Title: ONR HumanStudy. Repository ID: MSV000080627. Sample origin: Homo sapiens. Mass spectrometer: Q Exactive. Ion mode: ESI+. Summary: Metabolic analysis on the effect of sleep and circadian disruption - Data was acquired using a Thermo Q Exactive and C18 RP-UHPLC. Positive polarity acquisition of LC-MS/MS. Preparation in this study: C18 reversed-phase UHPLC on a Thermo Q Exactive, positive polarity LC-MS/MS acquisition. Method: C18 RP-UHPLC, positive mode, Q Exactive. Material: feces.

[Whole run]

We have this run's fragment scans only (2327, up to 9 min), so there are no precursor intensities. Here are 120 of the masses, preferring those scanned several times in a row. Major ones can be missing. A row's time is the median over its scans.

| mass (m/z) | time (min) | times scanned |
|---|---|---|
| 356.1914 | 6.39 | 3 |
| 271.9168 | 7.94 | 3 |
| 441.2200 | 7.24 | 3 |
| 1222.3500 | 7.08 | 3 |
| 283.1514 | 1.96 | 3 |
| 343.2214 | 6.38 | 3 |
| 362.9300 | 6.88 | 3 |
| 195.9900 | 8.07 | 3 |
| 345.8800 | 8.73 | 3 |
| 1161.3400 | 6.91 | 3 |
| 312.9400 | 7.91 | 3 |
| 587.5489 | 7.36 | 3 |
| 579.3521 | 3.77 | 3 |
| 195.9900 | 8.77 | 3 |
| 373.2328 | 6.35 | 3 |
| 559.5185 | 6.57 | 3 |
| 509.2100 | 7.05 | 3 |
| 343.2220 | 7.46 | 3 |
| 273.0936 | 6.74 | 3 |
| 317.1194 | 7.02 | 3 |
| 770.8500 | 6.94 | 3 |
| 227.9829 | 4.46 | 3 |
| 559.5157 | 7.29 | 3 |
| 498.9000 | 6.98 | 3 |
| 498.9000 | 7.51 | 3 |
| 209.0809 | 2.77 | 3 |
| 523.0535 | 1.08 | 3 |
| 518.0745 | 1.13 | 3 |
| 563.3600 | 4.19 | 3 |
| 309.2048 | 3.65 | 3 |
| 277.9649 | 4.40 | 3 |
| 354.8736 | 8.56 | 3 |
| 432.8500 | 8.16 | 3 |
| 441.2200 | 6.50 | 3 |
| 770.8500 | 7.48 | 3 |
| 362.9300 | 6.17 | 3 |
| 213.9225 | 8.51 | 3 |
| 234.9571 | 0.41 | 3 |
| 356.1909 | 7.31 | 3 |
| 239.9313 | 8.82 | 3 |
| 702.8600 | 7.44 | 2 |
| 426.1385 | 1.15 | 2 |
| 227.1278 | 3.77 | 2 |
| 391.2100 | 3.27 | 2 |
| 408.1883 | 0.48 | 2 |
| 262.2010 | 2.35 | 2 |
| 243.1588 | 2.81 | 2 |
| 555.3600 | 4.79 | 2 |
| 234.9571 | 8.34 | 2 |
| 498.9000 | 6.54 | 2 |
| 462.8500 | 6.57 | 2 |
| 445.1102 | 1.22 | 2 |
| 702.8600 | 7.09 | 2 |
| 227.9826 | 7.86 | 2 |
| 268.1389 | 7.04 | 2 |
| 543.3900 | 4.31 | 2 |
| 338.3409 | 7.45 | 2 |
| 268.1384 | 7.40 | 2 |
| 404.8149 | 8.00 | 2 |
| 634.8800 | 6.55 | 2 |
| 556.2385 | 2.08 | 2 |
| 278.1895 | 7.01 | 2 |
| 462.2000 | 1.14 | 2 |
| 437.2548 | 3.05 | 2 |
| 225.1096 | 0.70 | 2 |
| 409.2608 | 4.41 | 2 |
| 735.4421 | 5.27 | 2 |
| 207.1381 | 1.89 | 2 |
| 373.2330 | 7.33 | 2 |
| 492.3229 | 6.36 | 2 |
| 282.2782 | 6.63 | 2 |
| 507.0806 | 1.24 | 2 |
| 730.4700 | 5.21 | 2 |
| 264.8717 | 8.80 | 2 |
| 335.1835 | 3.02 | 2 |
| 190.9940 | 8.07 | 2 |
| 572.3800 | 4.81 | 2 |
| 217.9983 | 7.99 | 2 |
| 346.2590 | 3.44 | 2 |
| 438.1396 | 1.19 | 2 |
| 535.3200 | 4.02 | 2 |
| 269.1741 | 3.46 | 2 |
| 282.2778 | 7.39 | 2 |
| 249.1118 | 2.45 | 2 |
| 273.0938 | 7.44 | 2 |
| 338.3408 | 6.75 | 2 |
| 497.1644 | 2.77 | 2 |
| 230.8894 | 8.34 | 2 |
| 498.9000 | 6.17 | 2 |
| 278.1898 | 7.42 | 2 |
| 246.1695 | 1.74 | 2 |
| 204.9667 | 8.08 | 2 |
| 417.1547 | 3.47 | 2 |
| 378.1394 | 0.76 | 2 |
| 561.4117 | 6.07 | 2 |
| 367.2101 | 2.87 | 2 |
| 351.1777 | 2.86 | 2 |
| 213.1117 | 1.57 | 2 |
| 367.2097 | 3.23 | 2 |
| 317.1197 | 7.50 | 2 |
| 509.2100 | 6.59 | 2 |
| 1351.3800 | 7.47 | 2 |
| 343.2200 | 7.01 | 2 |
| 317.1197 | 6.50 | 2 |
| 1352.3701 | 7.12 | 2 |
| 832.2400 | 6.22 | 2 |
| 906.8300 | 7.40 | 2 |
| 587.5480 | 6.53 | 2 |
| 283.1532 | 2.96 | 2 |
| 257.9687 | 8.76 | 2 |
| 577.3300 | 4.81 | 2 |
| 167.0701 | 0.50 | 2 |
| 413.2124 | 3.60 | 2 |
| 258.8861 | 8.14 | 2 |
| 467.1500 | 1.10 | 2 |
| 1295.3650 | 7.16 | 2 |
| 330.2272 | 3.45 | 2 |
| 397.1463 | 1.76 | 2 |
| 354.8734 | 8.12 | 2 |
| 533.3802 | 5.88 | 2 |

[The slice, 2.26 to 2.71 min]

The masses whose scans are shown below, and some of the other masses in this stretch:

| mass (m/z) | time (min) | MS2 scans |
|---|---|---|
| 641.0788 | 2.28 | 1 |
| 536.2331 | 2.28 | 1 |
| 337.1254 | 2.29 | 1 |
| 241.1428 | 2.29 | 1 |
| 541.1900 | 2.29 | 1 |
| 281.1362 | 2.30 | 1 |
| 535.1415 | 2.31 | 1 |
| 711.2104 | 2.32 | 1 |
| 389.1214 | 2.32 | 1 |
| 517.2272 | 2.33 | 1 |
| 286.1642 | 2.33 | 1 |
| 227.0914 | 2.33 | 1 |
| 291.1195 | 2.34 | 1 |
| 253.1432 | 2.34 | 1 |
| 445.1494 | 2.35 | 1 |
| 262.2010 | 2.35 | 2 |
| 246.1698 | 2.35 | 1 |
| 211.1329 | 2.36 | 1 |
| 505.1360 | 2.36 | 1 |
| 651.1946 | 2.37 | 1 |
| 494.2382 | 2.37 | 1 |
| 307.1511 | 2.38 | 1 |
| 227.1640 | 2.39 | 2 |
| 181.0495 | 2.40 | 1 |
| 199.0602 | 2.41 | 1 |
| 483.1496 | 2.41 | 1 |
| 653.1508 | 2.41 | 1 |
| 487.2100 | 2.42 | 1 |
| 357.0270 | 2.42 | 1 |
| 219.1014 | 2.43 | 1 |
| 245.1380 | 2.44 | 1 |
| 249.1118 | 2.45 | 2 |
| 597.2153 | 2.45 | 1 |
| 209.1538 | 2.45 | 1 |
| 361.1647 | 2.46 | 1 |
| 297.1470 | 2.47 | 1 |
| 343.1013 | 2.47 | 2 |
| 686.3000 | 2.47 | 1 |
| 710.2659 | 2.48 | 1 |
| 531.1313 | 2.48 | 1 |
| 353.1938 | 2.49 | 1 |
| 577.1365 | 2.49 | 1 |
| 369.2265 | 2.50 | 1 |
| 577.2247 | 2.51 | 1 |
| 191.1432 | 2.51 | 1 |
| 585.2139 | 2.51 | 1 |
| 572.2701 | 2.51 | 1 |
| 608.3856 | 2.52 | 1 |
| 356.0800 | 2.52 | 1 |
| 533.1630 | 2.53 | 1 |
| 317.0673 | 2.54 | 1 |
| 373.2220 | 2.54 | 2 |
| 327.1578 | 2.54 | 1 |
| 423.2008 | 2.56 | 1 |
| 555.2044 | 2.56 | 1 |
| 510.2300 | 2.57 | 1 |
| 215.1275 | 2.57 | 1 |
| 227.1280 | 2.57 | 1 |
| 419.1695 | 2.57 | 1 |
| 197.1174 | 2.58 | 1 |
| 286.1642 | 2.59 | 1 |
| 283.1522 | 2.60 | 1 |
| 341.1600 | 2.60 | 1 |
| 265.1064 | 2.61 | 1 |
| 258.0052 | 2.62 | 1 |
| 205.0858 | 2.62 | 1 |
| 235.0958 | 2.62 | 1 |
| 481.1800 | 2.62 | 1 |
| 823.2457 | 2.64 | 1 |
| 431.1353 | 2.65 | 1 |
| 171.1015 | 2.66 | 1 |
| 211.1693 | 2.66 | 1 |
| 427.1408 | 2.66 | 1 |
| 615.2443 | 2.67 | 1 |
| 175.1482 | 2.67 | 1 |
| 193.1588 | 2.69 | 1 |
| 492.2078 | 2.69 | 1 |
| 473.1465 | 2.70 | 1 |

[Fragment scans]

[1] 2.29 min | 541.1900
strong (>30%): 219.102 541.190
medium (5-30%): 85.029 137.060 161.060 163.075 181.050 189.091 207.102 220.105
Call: C23H34NaO13+; most likely C23H34O13 as [M+Na]+. No structure assigned. This scan alone may not settle the call.

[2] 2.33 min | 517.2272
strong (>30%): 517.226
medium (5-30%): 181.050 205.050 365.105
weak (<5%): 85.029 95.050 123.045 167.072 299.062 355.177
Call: C22H38NaO12+; most likely C22H38O12 as [M+Na]+. No structure assigned. Another ion of the same compound would help confirm this.

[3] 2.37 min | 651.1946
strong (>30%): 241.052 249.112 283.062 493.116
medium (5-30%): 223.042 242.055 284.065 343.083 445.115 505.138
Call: Tentative composition C28H36NaO16+. This scan alone may not settle the call.

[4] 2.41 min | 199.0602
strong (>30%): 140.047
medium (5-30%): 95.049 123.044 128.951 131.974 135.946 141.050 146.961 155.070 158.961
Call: Assigned ions: 155.070 C8H11O3+, 95.049 C6H7O+. Tentatively Syringic acid, COc1cc(C(=O)O)cc(OC)c1O or a related isomer (C9H10O5, [M+H]+). Likely class: Benzene and substituted derivatives.
Chance of each structure for C9H10O5 [M+H]+: 42% Syringic acid, COc1cc(C(=O)O)cc(OC)c1O; 18% 3-Hydroxy-4,5-dimethoxybenzoic acid, COc1cc(C(=O)O)cc(O)c1OC; 40% other

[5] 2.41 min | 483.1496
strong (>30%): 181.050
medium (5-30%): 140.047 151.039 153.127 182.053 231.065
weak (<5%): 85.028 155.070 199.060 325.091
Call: Fragment formulas: 231.065 C13H11O4+, 181.050 C9H9O4+, 153.127 C10H17O+, 151.039 C8H7O3+. C22H27O12+; most likely C22H26O12 as [M+H]+. No structure assigned. Likely class: Tannins.
Chance of each structure for C22H26O12 [M+H]+: 13% COc1cc(OC2OC(COC(=O)c3cc(OC)c(O)c(OC)c3)C(O)C(O)C2O)ccc1O; 7% 4-Hydroxy-2-methoxyphenol 1-O-(6-O-syringoyl)glucoside, COc1cc(O)ccc1OC1OC(COC(=O)c2cc(OC)c(O)c(OC)c2)C(O)C(O)C1O; 80% other

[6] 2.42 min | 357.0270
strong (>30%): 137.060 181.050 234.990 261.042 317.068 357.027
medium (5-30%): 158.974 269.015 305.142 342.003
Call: Candidate ion formulas, none certain: C14H13O9S+, score 0.26; C9H18NaO9S2+, score 0.08.

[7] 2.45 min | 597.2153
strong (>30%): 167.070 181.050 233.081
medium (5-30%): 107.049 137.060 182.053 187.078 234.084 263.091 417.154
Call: Fragment formulas: 417.154 C22H25O8+, 233.081 C13H13O4+, 181.050 C9H9O4+, 167.070 C9H11O3+. Tentatively COc1cc(C(=O)C2COC(c3cc(OC)c(OC4OC(CO)C(O)C(O)C4O)c(OC)c3)C2CO)cc(OC)c1O or a related isomer (C28H36O14, [M+H]+). Likely class: Lignan glycosides.

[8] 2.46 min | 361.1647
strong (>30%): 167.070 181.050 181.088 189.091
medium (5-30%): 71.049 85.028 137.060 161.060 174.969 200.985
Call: Assigned ions: 189.091 C12H13O2+, 181.050 C9H9O4+, 167.070 C9H11O3+, 161.060 C10H9O2+, 85.028 C4H5O2+, 71.049 C4H7O+. C20H25O6+; most likely C20H24O6 as [M+H]+. No structure assigned.

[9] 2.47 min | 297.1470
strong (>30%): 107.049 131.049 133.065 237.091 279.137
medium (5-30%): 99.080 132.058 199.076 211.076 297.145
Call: The ion is C19H21O3+. This scan alone may not settle the call.
Chance of each structure for C19H20O3 [M+H]+: 7% acerogenin C, O=C1CCCCc2ccc(O)c(c2)Oc2ccc(cc2)CC1; 5% Acerogenin L, O=C1CCCCc2ccc(cc2)Oc2cc(ccc2O)CC1; 88% other

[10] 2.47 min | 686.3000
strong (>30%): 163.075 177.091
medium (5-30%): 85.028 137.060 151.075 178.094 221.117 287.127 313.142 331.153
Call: Assigned ions: 177.091 C11H13O2+, 163.075 C10H11O2+. C32H48NO15+; most likely C32H44O15 as [M+NH4]+. No structure assigned. Likely class: 2-arylbenzofuran flavonoids.
Chance of each structure for C32H44O15 [M+NH4]+: 18% COc1cc(C2Oc3c(OC)cc(CCCO)cc3C2COC2OC(COC3OC(C)C(O)C(O)C3O)C(O)C(O)C2O)ccc1O; 14% COc1cc(C2Oc3c(OC)cc(CCCOC4OC(CO)C(O)C(O)C4O)cc3C2COC2OC(C)C(O)C(O)C2O)ccc1O; 6% COc1cc(C2Oc3c(OC)cc(CCCO)cc3C2COC2OC(CO)C(O)C(O)C2O)ccc1OC1OC(C)C(O)C(O)C1O (in silico); 62% other

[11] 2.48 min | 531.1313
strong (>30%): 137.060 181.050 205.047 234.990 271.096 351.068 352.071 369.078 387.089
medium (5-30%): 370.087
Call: Precursor loses C6H10O5 to 369.078, C6H12O6 to 351.068.

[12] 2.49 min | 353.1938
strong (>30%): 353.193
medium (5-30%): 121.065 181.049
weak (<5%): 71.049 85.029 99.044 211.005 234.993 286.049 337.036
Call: By mass alone: 85.029 C4H5O2+.

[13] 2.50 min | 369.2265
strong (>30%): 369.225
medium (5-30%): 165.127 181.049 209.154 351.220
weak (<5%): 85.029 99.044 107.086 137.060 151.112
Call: By mass alone: 107.086 C8H11+, 85.029 C4H5O2+.

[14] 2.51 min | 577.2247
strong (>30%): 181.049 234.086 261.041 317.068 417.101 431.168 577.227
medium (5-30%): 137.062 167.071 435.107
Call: Assigned ions: 317.068 C16H13O7+, 261.041 C13H9O6+, 181.049 C9H9O4+. Tentative composition C27H38NaO12+.
Chance of each structure for C27H38O12 [M+Na]+: 14% COc1cc(C(O)C(CO)Oc2c(CO)cc(CCCO)cc2OC)ccc1OC1OC(C)C(O)C(O)C1O; 5% COc1cc(C(O)C(CO)Oc2c(OC)cc(CCCO)cc2OC)ccc1OC1OC(C)C(O)C(O)C1O; 81% other

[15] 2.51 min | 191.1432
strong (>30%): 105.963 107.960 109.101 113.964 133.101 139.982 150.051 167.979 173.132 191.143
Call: Tentative composition C13H19O+. Some main peaks are unassigned, so the spectrum may be mixed.

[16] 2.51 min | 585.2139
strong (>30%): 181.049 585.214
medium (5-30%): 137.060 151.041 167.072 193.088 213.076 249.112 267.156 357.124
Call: Candidate ion formulas, none certain: C22H37N2O16+, score 0.18.

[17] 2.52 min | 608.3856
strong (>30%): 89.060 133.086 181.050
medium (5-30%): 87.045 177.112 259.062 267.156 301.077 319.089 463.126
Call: Peaks explained: 301.077 C9H17O11+, 181.050 C9H9O4+, 177.112 C8H17O4+, 133.086 C6H13O3+, 89.060 C4H9O2+, 87.045 C4H7O2+. [M+NH4]+ of C26H54O14, probably HO-PEG13-OH, OCCOCCOCCOCCOCCOCCOCCOCCOCCOCCOCCOCCOCCO.
Chance of each structure for C26H54O14 [M+NH4]+: 83% HO-PEG13-OH, OCCOCCOCCOCCOCCOCCOCCOCCOCCOCCOCCOCCOCCO; 17% other

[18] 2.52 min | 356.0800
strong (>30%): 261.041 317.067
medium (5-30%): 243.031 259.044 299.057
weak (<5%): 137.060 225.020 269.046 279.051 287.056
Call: Candidate ion formulas, none certain: C15H18NO7S+, score 0.57. If right, neutral C15H17NO7S, [M+H]+. If C15H18NO7S+: assigned ions: 317.067 C13H17O7S+, 299.057 C13H15O6S+, 259.044 C14H11O3S+.

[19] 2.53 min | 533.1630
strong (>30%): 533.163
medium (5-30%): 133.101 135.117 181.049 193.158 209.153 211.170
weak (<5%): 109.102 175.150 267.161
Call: C24H30NaO12+; most likely C24H30O12 as [M+Na]+. No structure assigned. This scan alone may not settle the call.

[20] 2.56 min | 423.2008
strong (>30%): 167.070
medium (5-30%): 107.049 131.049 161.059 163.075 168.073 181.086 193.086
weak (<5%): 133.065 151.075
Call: Fragments: 193.086 C11H13O3+, 167.070 C9H11O3+. [M+H]+ of C22H30O8; best candidate, uncertain: 5,5'-Dimethoxysecoisolariciresinol, COc1cc(CC(CO)C(CO)Cc2cc(OC)c(O)c(OC)c2)cc(OC)c1O. Likely class: Dibenzylbutane lignans.
Chance of each structure for C22H30O8 [M+H]+: 56% 5,5'-Dimethoxysecoisolariciresinol, COc1cc(CC(CO)C(CO)Cc2cc(OC)c(O)c(OC)c2)cc(OC)c1O; 4% COc1cc(CC(O)C(O)CC(O)CCc2cc(OC)c(O)c(OC)c2)ccc1O; 40% other

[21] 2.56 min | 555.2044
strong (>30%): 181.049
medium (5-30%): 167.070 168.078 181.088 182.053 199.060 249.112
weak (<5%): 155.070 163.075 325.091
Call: C26H35O13+; most likely C26H34O13 as [M+H]+. No structure assigned. This scan alone may not settle the call.
Chance of each structure for C26H34O13 [M+H]+: 11% COc1cc(C(=O)OCC2OC(Oc3c(OC)cc(CCCO)cc3OC)C(O)C(O)C2O)cc(OC)c1O (in silico); 89% other

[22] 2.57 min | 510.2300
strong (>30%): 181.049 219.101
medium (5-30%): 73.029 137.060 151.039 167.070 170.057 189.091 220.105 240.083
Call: Peaks explained: 219.101 C13H15O3+, 189.091 C12H13O2+, 181.049 C9H9O4+. Tentative composition C25H36NO10+.
Chance of each structure for C25H32O10 [M+NH4]+: 8% Massonianoside B, COc1cc(C2Oc3c(O)cc(CCCO)cc3C2CO)ccc1OC1OC(C)C(O)C(O)C1O; 5% Schizandriside, COc1cc(C2c3cc(O)c(OC)cc3CC(CO)C2COC2OCC(O)C(O)C2O)ccc1O; 3% Isolariciresinol 9'-O-arabinofuranoside, COc1cc(C2c3cc(O)c(OC)cc3CC(CO)C2COC2OC(CO)C(O)C2O)ccc1O; 84% other

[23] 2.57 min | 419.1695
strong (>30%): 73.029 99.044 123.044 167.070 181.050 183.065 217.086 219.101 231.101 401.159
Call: Assigned product ions: 183.065 C9H11O4+, 181.050 C9H9O4+, 167.070 C9H11O3+, 73.029 C3H5O2+. Likely syringaresinol, COc1cc(C2OCC3C(c4cc(OC)c(O)c(OC)c4)OCC23)cc(OC)c1O or a close isomer (C22H26O8, [M+H]+).
Chance of each structure for C22H26O8 [M+H]+: 46% syringaresinol, COc1cc(C2OCC3C(c4cc(OC)c(O)c(OC)c4)OCC23)cc(OC)c1O; 9% COc1cc(O)cc(OC)c1C1OCC2C(c3c(OC)cc(O)cc3OC)OCC12; 3% COc1cc(C2OC(c3cc(OC)c4c(c3O)OCO4)C(C)C2C)cc(OC)c1O (in silico); 42% other

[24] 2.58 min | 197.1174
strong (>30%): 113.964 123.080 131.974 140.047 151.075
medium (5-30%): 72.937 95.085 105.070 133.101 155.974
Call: Peaks explained: 151.075 C9H11O2+, 133.101 C10H13+, 105.070 C8H9+, 95.085 C7H11+. The ion is C11H17O3+. Some main peaks are unassigned, so the spectrum may be mixed.

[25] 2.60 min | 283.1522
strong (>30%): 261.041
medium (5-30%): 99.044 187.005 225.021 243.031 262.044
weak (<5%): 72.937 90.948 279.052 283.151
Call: The ion is C15H23O5+. This scan alone may not settle the call. Some main peaks are unassigned, so the spectrum may be mixed.

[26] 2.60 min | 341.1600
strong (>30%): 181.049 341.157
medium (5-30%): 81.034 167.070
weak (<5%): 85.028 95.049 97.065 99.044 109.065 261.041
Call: Candidate ion formulas, none certain: C18H21N4O3+, score 0.26; C17H25O7+, score 0.21. By mass alone: 85.028 C4H5O2+.

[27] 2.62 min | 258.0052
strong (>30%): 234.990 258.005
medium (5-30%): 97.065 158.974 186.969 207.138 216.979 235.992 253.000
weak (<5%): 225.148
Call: Likely inorganic or metal-containing ion.

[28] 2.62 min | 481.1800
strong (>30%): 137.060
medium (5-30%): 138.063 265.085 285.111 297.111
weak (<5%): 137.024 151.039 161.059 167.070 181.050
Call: Assigned product ions: 297.111 C18H17O4+, 285.111 C17H17O4+, 137.060 C8H9O2+. C27H29O8+; most likely C27H28O8 as [M+H]+. No structure assigned.

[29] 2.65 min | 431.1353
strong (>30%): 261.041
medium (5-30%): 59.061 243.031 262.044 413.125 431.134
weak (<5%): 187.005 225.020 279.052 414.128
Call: Candidate ion formulas, none certain: C23H19N4O5+, score 0.22. Precursor loses H2O to 413.125. By mass alone: 59.061 C2H7N2+.

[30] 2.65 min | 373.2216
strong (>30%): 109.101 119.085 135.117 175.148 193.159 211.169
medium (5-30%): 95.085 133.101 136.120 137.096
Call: C19H33O7+; most likely C19H32O7 as [M+H]+. No structure assigned. Likely class: Fatty Acyls.
Chance of each structure for C19H32O7 [M+H]+: 12% CC1=CC(=O)CC(C)(C)C1CCC(C)OC1OC(CO)C(O)C(O)C1O; 88% other

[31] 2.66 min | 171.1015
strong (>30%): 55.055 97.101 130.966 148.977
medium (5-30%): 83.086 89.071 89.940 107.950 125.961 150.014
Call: The ion is C9H15O3+. Another ion of the same compound would help confirm this. Some main peaks are unassigned, so the spectrum may be mixed.

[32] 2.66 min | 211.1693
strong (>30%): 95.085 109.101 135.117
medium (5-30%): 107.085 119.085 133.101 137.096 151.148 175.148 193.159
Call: Assigned ions: 175.148 C13H19+, 135.117 C10H15+, 109.101 C8H13+, 95.085 C7H11+. C13H23O2+; most likely C13H22O2 as [M+H]+. No structure assigned.

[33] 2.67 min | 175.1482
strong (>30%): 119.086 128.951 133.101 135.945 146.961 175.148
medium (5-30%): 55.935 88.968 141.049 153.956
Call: Fragments: 133.101 C10H13+, 119.086 C9H11+. Tentative composition C13H19+. Some main peaks are unassigned, so the spectrum may be mixed.

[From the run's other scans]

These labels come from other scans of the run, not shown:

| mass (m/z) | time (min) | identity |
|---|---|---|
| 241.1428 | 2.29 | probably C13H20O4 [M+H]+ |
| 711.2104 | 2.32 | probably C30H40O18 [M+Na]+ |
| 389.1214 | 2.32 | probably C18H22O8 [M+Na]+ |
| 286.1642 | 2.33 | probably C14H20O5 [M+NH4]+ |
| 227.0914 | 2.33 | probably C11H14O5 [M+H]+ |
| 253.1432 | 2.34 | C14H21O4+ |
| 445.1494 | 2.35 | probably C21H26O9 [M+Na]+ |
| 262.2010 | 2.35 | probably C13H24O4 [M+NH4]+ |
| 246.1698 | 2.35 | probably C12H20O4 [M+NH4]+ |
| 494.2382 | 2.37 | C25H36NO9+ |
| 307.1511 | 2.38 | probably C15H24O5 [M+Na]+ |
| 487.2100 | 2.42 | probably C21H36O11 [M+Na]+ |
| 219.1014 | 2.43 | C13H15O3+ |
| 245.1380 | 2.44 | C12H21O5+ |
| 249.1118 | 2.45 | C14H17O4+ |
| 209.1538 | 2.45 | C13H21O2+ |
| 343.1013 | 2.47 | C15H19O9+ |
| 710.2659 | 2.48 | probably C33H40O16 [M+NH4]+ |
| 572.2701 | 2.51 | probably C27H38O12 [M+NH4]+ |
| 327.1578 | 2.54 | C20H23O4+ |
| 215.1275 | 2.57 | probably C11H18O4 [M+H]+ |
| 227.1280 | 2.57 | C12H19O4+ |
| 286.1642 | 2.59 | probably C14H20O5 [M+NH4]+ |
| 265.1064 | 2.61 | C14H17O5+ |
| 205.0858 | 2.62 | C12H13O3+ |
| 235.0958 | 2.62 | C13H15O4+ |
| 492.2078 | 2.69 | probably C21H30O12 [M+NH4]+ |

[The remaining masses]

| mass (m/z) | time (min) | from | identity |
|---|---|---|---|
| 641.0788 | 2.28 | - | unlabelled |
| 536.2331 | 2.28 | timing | probably [M+NH4]+ of the molecule that gives 541.1900 (C23H34O13) |
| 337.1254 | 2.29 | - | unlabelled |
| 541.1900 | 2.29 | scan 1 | probably C23H34O13 [M+Na]+ |
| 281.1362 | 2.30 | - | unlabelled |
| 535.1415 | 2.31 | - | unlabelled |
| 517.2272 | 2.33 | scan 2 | probably C22H38O12 [M+Na]+ |
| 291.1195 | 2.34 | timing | probably [M+Na]+ of the molecule that gives 286.1642 (C14H20O5) |
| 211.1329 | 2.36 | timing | probably [M+H-H2O]+ of the molecule that gives 246.1698 (C12H20O4) |
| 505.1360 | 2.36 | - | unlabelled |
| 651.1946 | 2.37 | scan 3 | tentatively C28H36NaO16+ |
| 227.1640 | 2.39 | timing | probably [M+H-H2O]+ of the molecule that gives 262.2010 (C13H24O4) |
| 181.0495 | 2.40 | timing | probably [M+H-H2O]+ of the molecule that gives 199.0602 (tentatively Syringic acid or an isomer) |
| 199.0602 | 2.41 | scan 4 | tentatively Syringic acid or an isomer, C9H10O5 [M+H]+ |
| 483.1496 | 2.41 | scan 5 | probably C22H26O12 [M+H]+ |
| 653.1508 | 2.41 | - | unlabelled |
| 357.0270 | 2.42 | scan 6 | unlabelled |
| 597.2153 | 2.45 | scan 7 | tentatively COc1cc(C(=O)C2COC(c3cc(OC)c(OC4OC(CO)C(O)C(O)C4O)c(OC)c3)C2CO)cc(OC)c1O or an isomer, C28H36O14 [M+H]+ |
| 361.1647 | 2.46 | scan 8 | probably C20H24O6 [M+H]+ |
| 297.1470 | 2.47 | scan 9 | probably C19H21O3+ |
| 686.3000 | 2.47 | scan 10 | probably C32H44O15 [M+NH4]+ |
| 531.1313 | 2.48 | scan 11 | unlabelled |
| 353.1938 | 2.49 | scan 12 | unlabelled |
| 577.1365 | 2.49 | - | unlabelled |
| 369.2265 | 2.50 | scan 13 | unlabelled |
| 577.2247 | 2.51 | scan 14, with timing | probably [M+Na]+ of the molecule that gives 572.2701 (C27H38O12) |
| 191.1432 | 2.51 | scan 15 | tentatively C13H19O+ (the spectrum may be mixed) |
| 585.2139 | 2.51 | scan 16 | unlabelled |
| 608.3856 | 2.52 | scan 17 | likely HO-PEG13-OH, C26H54O14 [M+NH4]+, usually a lab contaminant |
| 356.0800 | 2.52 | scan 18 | unlabelled |
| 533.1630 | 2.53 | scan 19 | probably C24H30O12 [M+Na]+ |
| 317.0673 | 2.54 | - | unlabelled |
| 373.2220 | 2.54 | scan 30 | probably C19H32O7 [M+H]+ |
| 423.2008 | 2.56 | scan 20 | tentatively 5,5'-Dimethoxysecoisolariciresinol, C22H30O8 [M+H]+ |
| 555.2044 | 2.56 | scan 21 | probably C26H34O13 [M+H]+ |
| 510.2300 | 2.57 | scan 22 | tentatively C25H36NO10+ |
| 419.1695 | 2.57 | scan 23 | likely syringaresinol or an isomer, C22H26O8 [M+H]+ |
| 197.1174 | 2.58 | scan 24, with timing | probably [M+H-H2O]+ of the molecule that gives 215.1275 (C11H18O4) |
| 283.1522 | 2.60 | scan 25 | probably C15H23O5+ (the spectrum may be mixed) |
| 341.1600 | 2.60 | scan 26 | unlabelled |
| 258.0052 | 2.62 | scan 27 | probably an inorganic or metal-containing ion |
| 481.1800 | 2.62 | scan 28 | probably C27H28O8 [M+H]+ |
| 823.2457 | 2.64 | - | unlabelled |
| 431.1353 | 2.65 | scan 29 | unlabelled |
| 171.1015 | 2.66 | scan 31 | probably C9H15O3+ (the spectrum may be mixed) |
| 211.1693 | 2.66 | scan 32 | probably C13H22O2 [M+H]+ |
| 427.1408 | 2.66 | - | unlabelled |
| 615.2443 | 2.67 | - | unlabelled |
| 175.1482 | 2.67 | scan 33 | tentatively C13H19+ (the spectrum may be mixed) |
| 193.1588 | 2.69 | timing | probably [M+H-H2O]+ of the molecule that gives 211.1693 (C13H22O2) |
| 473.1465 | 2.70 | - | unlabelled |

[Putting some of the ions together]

- At 2.29 min, 2 masses probably come from one molecule, C23H34O13: 541.1900 [M+Na]+ and 536.2331 [M+NH4]+.
- At 2.33 min, 2 masses probably come from one molecule, C14H20O5: 286.1642 [M+NH4]+ and 291.1195 [M+Na]+.
- At 2.35 min, 2 masses probably come from one molecule, C13H24O4: 262.2010 [M+NH4]+ and 227.1640 [M+H-H2O]+.
- At 2.35 min, 2 masses probably come from one molecule, C12H20O4: 246.1698 [M+NH4]+ and 211.1329 [M+H-H2O]+.
- At 2.41 min, 2 masses probably come from one molecule, tentatively Syringic acid or an isomer (C9H10O5): 199.0602 [M+H]+ and 181.0495 [M+H-H2O]+.
- At 2.51 min, 2 masses probably come from one molecule, C27H38O12: 572.2701 [M+NH4]+ and 577.2247 [M+Na]+.
- At 2.57 min, 2 masses probably come from one molecule, C11H18O4: 215.1275 [M+H]+ and 197.1174 [M+H-H2O]+.
- At 2.66 min, 2 masses probably come from one molecule, C13H22O2: 211.1693 [M+H]+ and 193.1588 [M+H-H2O]+.